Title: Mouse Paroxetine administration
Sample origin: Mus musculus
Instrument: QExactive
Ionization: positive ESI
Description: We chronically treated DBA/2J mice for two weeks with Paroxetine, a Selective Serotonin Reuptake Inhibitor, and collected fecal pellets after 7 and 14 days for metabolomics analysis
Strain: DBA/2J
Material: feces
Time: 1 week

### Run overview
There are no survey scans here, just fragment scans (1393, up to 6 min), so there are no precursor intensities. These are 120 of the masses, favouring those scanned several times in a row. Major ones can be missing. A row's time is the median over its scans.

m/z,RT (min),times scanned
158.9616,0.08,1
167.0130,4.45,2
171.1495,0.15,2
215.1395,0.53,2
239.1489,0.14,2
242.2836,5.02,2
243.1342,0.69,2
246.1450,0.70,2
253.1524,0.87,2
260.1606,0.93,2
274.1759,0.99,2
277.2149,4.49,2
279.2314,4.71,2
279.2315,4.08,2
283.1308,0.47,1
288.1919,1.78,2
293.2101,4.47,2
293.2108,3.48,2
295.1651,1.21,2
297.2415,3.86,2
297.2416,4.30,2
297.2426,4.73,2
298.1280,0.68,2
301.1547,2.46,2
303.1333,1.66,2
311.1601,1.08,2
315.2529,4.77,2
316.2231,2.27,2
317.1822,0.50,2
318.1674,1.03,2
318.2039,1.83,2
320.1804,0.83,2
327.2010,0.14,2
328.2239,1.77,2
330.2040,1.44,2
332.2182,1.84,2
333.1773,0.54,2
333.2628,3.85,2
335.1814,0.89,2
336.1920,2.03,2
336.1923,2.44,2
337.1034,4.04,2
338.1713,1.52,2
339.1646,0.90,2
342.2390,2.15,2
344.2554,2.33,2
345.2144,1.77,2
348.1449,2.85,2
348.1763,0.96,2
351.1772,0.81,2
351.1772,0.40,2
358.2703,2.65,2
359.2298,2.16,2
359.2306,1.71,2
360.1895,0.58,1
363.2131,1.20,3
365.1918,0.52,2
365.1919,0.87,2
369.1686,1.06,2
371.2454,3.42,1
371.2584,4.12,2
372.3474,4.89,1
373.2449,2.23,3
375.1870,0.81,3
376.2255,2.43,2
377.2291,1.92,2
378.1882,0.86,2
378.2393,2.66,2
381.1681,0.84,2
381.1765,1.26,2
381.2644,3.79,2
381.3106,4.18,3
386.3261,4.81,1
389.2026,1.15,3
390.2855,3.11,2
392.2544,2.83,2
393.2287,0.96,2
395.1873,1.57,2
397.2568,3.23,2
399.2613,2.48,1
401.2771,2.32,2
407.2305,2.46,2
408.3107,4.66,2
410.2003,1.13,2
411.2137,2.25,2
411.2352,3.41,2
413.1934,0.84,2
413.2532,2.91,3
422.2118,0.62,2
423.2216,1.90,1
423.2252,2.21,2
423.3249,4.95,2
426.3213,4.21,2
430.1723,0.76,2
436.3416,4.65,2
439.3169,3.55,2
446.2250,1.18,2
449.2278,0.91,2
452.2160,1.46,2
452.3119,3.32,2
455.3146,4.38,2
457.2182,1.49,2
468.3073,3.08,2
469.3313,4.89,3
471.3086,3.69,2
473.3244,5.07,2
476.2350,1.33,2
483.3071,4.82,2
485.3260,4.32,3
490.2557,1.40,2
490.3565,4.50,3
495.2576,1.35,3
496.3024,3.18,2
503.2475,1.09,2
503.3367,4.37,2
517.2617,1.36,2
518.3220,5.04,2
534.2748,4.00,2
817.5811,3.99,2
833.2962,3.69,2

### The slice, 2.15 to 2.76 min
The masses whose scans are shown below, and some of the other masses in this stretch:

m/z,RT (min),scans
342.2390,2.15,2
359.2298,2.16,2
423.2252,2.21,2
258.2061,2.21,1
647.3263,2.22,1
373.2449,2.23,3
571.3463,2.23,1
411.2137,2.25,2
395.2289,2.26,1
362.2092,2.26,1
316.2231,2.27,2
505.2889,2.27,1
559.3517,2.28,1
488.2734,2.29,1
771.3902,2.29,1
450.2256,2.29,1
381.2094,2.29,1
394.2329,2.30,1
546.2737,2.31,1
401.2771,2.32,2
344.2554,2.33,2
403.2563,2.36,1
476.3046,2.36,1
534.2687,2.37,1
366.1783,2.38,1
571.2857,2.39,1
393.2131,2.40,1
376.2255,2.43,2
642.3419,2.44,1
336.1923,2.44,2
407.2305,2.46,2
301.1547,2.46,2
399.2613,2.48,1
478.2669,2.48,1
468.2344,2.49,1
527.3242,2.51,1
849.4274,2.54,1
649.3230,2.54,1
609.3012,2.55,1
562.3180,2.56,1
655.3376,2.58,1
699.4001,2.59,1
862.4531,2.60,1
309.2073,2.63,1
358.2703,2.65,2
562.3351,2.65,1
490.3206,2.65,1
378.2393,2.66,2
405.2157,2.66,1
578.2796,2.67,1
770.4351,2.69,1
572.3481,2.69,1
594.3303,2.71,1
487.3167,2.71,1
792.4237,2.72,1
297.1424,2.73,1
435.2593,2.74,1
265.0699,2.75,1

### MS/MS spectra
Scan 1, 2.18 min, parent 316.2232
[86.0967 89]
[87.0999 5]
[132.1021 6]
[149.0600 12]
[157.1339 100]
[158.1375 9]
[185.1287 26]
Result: C15H30N3O4+; most likely C15H29N3O4 as [M+H]+. No structure assigned.
Assigned peaks: 185.1287 C9H17N2O2+ | 157.1339 C8H17N2O+ | 149.0600 C9H9O2+ | 132.1021 C6H14NO2+ | 86.0967 C5H12N+
Chance of each structure for C15H29N3O4 [M+H]+: 0.08 Ala-Ile-Ile, CCC(C)C(NC(=O)C(NC(=O)C(C)N)C(C)CC)C(=O)O | 0.06 Ala-Ile-Leu, CCC(C)C(NC(=O)C(C)N)C(=O)NC(CC(C)C)C(=O)O | 0.05 Ala-Leu-Ile, CCC(C)C(NC(=O)C(CC(C)C)NC(=O)C(C)N)C(=O)O | 0.03 Ala-Leu-Leu, CC(C)CC(NC(=O)C(CC(C)C)NC(=O)C(C)N)C(=O)O | 0.78 other

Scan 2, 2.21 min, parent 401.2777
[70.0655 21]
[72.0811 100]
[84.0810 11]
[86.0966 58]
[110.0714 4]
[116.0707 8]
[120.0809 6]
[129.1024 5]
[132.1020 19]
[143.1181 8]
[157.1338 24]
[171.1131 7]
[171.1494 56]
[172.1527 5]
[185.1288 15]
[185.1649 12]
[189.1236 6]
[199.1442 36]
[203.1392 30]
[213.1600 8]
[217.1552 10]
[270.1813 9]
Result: C19H37N4O5+; most likely C19H36N4O5 as [M+H]+. No structure assigned.
Assigned peaks: 270.1813 C13H24N3O3+ | 217.1552 C10H21N2O3+ | 213.1600 C11H21N2O2+ | 203.1392 C9H19N2O3+ | 199.1442 C10H19N2O2+ | 189.1236 C8H17N2O3+ | 185.1649 C10H21N2O+ | 185.1288 C9H17N2O2+ | 171.1494 C9H19N2O+ | 171.1131 C8H15N2O2+ | 157.1338 C8H17N2O+ | 143.1181 C7H15N2O+ | 132.1020 C6H14NO2+ | 116.0707 C5H10NO2+ | 110.0714 C5H8N3+ | 86.0966 C5H12N+ | 84.0810 C5H10N+ | 72.0811 C4H10N+ | 70.0655 C4H8N+
Chance of each structure for C19H36N4O5 [M+H]+: 0.13 CCC(C)C(NC(=O)C(NC(=O)C(N)C(C)C)C(C)C)C(=O)NC(C)C(=O)O | 0.06 CCC(C)C(NC(=O)C(C)NC(=O)C(NC(=O)C(N)C(C)C)C(C)C)C(=O)O (in silico) | 0.05 CC(C)CC(NC(=O)C(C)NC(=O)C(NC(=O)C(N)C(C)C)C(C)C)C(=O)O (in silico) | 0.76 other

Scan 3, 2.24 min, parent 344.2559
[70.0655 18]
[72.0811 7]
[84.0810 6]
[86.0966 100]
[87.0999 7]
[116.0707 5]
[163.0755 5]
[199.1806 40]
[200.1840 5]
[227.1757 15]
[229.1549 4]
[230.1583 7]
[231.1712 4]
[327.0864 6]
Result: C17H34N3O4+; most likely C17H33N3O4 as [M+H]+. No structure assigned.
Assigned peaks: 231.1712 C11H23N2O3+ | 229.1549 C11H21N2O3+ | 227.1757 C12H23N2O2+ | 199.1806 C11H23N2O+ | 163.0755 C10H11O2+ | 116.0707 C5H10NO2+ | 86.0966 C5H12N+ | 84.0810 C5H10N+ | 72.0811 C4H10N+ | 70.0655 C4H8N+

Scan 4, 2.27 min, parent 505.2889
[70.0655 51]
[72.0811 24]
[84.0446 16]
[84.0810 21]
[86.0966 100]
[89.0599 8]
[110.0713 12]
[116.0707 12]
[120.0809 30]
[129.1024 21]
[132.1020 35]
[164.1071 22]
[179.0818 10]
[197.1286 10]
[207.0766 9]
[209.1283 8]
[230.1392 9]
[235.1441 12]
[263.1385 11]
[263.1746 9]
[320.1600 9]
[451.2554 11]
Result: Low-mass fragments fit 116.0707 C5H10NO2+, 89.0599 C4H9O2+, 86.0966 C5H12N+, 84.0810 C5H10N+, 84.0446 C4H6NO+, 72.0811 C4H10N+, 70.0655 C4H8N+.

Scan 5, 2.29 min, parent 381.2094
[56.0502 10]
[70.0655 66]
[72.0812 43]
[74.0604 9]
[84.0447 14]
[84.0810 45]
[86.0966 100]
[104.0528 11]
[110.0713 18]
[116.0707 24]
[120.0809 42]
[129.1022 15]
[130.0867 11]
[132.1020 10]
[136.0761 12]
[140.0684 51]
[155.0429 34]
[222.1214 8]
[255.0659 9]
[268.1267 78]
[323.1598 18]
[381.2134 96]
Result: C16H30N4NaO5+; most likely C16H30N4O5 as [M+Na]+. No structure assigned.
Assigned peaks: 381.2134 C16H30N4NaO5+ (precursor) | 323.1598 C14H24N2NaO5+ (C2H6N2 lost) | 268.1267 C10H19N3NaO4+ | 222.1214 C9H17N3NaO2+ | 155.0429 C4H8N2NaO3+ | 140.0684 C5H11NNaO2+ | 136.0761 C8H10NO+ | 132.1020 C6H14NO2+ | 130.0867 C6H12NO2+ | 116.0707 C5H10NO2+ | 110.0713 C5H8N3+ | 86.0966 C5H12N+ | 84.0810 C5H10N+ | 84.0447 C4H6NO+ | 74.0604 C3H8NO+ | 72.0812 C4H10N+ | 70.0655 C4H8N+ | 56.0502 C3H6N+

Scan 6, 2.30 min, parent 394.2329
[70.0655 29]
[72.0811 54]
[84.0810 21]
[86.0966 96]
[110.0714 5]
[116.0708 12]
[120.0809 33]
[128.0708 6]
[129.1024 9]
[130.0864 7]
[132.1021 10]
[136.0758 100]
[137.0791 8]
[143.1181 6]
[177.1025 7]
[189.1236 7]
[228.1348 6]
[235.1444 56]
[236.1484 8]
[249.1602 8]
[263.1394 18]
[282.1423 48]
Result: C20H32N3O5+; most likely C20H31N3O5 as [M+H]+. No structure assigned.
Assigned peaks: 263.1394 C14H19N2O3+ | 249.1602 C14H21N2O2+ | 235.1444 C13H19N2O2+ | 228.1348 C10H18N3O3+ | 189.1236 C8H17N2O3+ | 177.1025 C10H13N2O+ | 143.1181 C7H15N2O+ | 136.0758 C8H10NO+ | 132.1021 C6H14NO2+ | 130.0864 C6H12NO2+ | 128.0708 C6H10NO2+ | 116.0708 C5H10NO2+ | 110.0714 C5H8N3+ | 86.0966 C5H12N+ | 84.0810 C5H10N+ | 72.0811 C4H10N+ | 70.0655 C4H8N+
Chance of each structure for C20H31N3O5 [M+H]+: 0.07 Tyr-Val-Leu, CC(C)CC(NC(=O)C(NC(=O)C(N)Cc1ccc(O)cc1)C(C)C)C(=O)O | 0.03 Val-Tyr-Ile, CCC(C)C(NC(=O)C(Cc1ccc(O)cc1)NC(=O)C(N)C(C)C)C(=O)O | 0.90 other

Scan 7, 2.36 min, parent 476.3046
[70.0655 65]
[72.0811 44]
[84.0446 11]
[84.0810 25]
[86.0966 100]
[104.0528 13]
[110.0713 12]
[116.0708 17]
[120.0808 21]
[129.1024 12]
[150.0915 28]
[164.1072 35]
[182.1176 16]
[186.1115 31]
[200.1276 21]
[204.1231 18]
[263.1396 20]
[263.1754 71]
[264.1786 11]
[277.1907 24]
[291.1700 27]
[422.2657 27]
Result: Low-mass fragments fit 116.0708 C5H10NO2+, 86.0966 C5H12N+, 84.0810 C5H10N+, 84.0446 C4H6NO+, 72.0811 C4H10N+, 70.0655 C4H8N+.

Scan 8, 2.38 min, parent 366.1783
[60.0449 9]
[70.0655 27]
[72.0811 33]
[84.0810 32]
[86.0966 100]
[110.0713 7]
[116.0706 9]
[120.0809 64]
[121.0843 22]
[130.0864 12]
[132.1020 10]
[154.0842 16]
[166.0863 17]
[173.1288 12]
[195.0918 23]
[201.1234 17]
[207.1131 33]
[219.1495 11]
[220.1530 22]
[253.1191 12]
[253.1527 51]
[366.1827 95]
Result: Low-mass fragments fit 116.0706 C5H10NO2+, 86.0966 C5H12N+, 84.0810 C5H10N+, 72.0811 C4H10N+, 70.0655 C4H8N+, 60.0449 C2H6NO+. Candidate ion formulas, none certain: C14H29N3O6P+, score 0.09.

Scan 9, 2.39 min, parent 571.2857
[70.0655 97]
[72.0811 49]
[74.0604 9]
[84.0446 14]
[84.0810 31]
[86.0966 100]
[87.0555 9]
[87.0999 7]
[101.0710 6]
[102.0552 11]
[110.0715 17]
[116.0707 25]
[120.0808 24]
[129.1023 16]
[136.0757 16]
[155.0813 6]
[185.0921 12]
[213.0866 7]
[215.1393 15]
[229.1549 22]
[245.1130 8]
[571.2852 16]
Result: C26H40N6NaO7+; most likely C26H40N6O7 as [M+Na]+. No structure assigned. This ion alone may not settle the call.
Assigned peaks: 571.2852 C26H40N6NaO7+ (precursor) | 229.1549 C11H21N2O3+ | 215.1393 C10H19N2O3+ | 185.0921 C8H13N2O3+ | 155.0813 C7H11N2O2+ | 136.0757 C8H10NO+ | 116.0707 C5H10NO2+ | 110.0715 C5H8N3+ | 102.0552 C4H8NO2+ | 101.0710 C4H9N2O+ | 87.0555 C3H7N2O+ | 86.0966 C5H12N+ | 84.0810 C5H10N+ | 84.0446 C4H6NO+ | 74.0604 C3H8NO+ | 72.0811 C4H10N+ | 70.0655 C4H8N+

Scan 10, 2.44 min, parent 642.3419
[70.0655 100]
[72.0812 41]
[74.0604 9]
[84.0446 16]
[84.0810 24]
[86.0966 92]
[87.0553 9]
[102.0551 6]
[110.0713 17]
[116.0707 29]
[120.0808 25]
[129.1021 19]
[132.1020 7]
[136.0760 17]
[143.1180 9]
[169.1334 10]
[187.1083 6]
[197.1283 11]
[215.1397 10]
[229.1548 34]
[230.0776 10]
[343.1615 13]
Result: Low-mass fragments fit 136.0760 C8H10NO+, 116.0707 C5H10NO2+, 102.0551 C4H8NO2+, 87.0553 C3H7N2O+, 86.0966 C5H12N+, 84.0810 C5H10N+, 84.0446 C4H6NO+, 74.0604 C3H8NO+, 72.0812 C4H10N+, 70.0655 C4H8N+.

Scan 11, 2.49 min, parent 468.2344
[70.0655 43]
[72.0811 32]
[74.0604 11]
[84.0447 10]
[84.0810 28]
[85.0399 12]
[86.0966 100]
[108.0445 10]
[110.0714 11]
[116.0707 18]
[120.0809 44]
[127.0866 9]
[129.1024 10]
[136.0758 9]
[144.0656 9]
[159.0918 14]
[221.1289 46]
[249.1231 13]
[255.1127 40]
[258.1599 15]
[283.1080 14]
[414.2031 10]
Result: Low-mass fragments fit 159.0918 C10H11N2+, 144.0656 C6H10NO3+, 116.0707 C5H10NO2+, 86.0966 C5H12N+, 85.0399 C3H5N2O+, 84.0810 C5H10N+, 84.0447 C4H6NO+, 74.0604 C3H8NO+, 72.0811 C4H10N+, 70.0655 C4H8N+. Candidate ion formulas, none certain: C22H34N3O8+, score 0.27.

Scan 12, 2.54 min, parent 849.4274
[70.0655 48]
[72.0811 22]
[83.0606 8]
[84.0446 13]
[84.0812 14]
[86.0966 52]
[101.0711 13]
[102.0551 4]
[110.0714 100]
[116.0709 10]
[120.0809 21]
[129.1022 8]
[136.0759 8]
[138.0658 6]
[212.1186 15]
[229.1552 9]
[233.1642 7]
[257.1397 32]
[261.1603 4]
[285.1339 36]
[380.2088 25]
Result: Low-mass fragments fit 138.0658 C6H8N3O+, 116.0709 C5H10NO2+, 101.0711 C4H9N2O+, 86.0966 C5H12N+, 84.0812 C5H10N+, 84.0446 C4H6NO+, 83.0606 C4H7N2+, 72.0811 C4H10N+, 70.0655 C4H8N+.

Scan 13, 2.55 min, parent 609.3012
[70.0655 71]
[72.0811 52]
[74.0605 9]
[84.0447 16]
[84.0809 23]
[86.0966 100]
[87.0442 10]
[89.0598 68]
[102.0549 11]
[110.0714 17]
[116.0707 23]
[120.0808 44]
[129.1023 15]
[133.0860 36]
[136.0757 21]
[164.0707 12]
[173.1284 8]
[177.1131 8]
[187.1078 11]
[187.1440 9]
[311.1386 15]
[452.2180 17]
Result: Low-mass fragments fit 116.0707 C5H10NO2+, 102.0549 C4H8NO2+, 89.0598 C4H9O2+, 87.0442 C4H7O2+, 86.0966 C5H12N+, 84.0809 C5H10N+, 84.0447 C4H6NO+, 74.0605 C3H8NO+, 72.0811 C4H10N+, 70.0655 C4H8N+. Candidate ion formulas, none certain: C30H45N2O11+, score 0.09.

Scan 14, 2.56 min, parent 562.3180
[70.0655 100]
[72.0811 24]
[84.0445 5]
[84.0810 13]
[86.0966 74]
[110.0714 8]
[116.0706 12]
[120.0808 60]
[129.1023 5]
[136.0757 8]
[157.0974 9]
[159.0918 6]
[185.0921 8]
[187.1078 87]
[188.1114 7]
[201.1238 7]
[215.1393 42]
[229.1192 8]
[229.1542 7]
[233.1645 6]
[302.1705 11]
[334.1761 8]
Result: Low-mass fragments fit 159.0918 C10H11N2+, 157.0974 C7H13N2O2+, 116.0706 C5H10NO2+, 86.0966 C5H12N+, 84.0810 C5H10N+, 72.0811 C4H10N+, 70.0655 C4H8N+.

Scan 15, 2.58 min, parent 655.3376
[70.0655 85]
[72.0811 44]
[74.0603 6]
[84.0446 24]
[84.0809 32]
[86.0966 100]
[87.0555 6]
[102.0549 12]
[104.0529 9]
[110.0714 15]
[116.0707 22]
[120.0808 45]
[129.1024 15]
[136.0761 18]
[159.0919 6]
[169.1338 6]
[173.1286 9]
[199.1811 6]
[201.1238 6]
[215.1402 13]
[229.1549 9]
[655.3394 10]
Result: Low-mass fragments fit 159.0919 C10H11N2+, 136.0761 C8H10NO+, 116.0707 C5H10NO2+, 102.0549 C4H8NO2+, 87.0555 C3H7N2O+, 86.0966 C5H12N+, 84.0809 C5H10N+, 84.0446 C4H6NO+, 74.0603 C3H8NO+, 72.0811 C4H10N+, 70.0655 C4H8N+.

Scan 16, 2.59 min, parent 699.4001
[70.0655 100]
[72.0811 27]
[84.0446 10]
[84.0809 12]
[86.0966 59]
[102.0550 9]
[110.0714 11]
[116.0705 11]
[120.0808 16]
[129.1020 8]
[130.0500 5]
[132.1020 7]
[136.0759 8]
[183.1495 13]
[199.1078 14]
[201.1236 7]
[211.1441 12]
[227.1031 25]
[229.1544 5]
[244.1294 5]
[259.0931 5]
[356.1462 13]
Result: Low-mass fragments fit 116.0705 C5H10NO2+, 102.0550 C4H8NO2+, 86.0966 C5H12N+, 84.0809 C5H10N+, 84.0446 C4H6NO+, 72.0811 C4H10N+, 70.0655 C4H8N+.

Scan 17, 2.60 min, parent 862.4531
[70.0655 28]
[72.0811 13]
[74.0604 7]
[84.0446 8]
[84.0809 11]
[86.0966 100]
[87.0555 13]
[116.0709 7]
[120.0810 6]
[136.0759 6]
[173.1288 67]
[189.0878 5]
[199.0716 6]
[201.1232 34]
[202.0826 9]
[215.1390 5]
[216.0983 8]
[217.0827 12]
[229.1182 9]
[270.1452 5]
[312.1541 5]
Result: Low-mass fragments fit 116.0709 C5H10NO2+, 87.0555 C3H7N2O+, 86.0966 C5H12N+, 84.0809 C5H10N+, 84.0446 C4H6NO+, 74.0604 C3H8NO+, 72.0811 C4H10N+, 70.0655 C4H8N+.

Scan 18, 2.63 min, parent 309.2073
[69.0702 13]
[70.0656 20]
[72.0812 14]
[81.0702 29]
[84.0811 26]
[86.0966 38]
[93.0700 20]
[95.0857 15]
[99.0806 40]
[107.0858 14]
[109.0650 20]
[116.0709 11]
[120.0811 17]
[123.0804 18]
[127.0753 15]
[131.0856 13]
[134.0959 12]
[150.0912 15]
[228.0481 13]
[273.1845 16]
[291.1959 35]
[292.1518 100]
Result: Precursor loses H2O to 291.1959. Low-mass fragments fit 134.0959 C9H12N+, 131.0856 C10H11+, 116.0709 C5H10NO2+, 107.0858 C8H11+, 95.0857 C7H11+, 93.0700 C7H9+, 86.0966 C5H12N+, 84.0811 C5H10N+, 81.0702 C6H9+, 72.0812 C4H10N+, 70.0656 C4H8N+, 69.0702 C5H9+.

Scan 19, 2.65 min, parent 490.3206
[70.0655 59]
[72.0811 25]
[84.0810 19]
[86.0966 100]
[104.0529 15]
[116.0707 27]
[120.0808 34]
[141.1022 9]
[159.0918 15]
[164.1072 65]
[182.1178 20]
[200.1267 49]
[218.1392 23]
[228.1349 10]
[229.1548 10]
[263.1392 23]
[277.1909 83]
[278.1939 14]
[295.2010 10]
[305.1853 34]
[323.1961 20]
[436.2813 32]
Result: Low-mass fragments fit 159.0918 C10H11N2+, 116.0707 C5H10NO2+, 86.0966 C5H12N+, 84.0810 C5H10N+, 72.0811 C4H10N+, 70.0655 C4H8N+.

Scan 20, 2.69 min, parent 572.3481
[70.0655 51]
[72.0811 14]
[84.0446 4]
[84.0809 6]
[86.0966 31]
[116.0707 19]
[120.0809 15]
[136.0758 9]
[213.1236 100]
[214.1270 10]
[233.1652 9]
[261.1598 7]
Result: Low-mass fragments fit 116.0707 C5H10NO2+, 86.0966 C5H12N+, 84.0809 C5H10N+, 72.0811 C4H10N+, 70.0655 C4H8N+. Candidate ion formulas, none certain: C35H46N3O4+, score 0.09.

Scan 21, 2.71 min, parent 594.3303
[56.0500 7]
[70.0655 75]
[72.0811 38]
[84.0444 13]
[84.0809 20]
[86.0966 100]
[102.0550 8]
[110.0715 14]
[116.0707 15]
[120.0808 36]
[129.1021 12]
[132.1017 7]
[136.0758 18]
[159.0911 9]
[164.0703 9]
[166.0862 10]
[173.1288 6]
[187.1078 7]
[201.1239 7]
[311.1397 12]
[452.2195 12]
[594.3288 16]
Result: C29H48N5O6S+; most likely C29H47N5O6S as [M+H]+. No structure assigned. A better scan would help confirm this.
Assigned peaks: 594.3288 C29H48N5O6S+ (precursor) | 452.2195 C22H34N3O5S+ | 201.1239 C9H17N2O3+ | 187.1078 C8H15N2O3+ | 173.1288 C8H17N2O2+ | 166.0862 C9H12NO2+ | 164.0703 C9H10NO2+ | 159.0911 C10H11N2+ | 136.0758 C8H10NO+ | 132.1017 C6H14NO2+ | 116.0707 C5H10NO2+ | 110.0715 C5H8N3+ | 102.0550 C4H8NO2+ | 86.0966 C5H12N+ | 84.0809 C5H10N+ | 84.0444 C4H6NO+ | 72.0811 C4H10N+ | 70.0655 C4H8N+ | 56.0500 C3H6N+

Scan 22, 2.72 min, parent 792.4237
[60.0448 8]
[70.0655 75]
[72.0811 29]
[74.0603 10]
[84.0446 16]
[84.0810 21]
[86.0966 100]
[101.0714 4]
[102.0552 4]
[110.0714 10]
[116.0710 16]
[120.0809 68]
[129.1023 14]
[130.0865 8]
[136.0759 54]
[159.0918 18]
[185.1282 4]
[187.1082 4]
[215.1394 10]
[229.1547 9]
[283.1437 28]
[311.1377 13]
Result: Low-mass fragments fit 159.0918 C10H11N2+, 116.0710 C5H10NO2+, 86.0966 C5H12N+, 84.0810 C5H10N+, 84.0446 C4H6NO+, 74.0603 C3H8NO+, 72.0811 C4H10N+, 70.0655 C4H8N+, 60.0448 C2H6NO+.

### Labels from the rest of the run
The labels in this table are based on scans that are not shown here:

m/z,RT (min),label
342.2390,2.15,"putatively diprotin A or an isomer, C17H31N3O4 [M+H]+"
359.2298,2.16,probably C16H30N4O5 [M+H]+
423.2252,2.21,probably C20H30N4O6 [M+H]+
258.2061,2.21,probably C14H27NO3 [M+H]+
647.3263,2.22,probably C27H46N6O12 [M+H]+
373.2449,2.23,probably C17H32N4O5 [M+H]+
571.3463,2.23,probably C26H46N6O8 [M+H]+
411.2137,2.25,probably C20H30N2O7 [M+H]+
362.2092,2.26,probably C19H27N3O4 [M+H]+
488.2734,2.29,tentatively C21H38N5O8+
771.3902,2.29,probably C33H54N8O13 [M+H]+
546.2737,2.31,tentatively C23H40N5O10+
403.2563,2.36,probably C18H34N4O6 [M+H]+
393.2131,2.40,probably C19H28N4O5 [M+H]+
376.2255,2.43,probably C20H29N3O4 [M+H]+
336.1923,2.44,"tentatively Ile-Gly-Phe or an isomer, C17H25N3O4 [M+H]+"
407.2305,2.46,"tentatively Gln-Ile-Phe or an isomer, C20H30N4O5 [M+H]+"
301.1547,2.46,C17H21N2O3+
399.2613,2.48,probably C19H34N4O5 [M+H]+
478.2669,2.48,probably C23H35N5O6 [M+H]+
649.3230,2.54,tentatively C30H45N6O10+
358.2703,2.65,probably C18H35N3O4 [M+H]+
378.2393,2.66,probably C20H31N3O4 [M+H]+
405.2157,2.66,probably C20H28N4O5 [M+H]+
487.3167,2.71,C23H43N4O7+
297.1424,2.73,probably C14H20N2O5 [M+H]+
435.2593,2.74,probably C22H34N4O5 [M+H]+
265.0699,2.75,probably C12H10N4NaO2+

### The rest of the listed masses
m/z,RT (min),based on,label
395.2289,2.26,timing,probably [M+Na]+ of the molecule that gives 373.2449 (C17H32N4O5)
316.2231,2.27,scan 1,probably C15H29N3O4 [M+H]+
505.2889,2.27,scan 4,unassigned
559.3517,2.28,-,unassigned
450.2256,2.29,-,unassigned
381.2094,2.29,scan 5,probably C16H30N4O5 [M+Na]+
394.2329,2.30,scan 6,probably C20H31N3O5 [M+H]+
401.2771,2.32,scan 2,probably C19H36N4O5 [M+H]+
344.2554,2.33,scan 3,probably C17H33N3O4 [M+H]+
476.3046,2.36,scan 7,unassigned
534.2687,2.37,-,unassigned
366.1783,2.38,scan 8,unassigned
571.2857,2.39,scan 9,probably C26H40N6O7 [M+Na]+
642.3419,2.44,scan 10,unassigned
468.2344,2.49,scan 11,unassigned
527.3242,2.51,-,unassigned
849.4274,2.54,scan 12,unassigned
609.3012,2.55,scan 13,unassigned
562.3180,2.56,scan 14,unassigned
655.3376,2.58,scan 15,unassigned
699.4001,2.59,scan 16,unassigned
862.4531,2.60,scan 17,unassigned
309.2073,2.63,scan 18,unassigned
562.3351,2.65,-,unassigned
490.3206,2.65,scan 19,unassigned
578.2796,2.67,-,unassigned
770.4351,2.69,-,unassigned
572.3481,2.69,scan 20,unassigned
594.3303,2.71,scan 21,probably C29H47N5O6S [M+H]+
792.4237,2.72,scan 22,unassigned

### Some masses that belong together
- At 2.23 min, 2 masses probably come from one molecule, C17H32N4O5: 373.2449 [M+H]+ and 395.2289 [M+Na]+.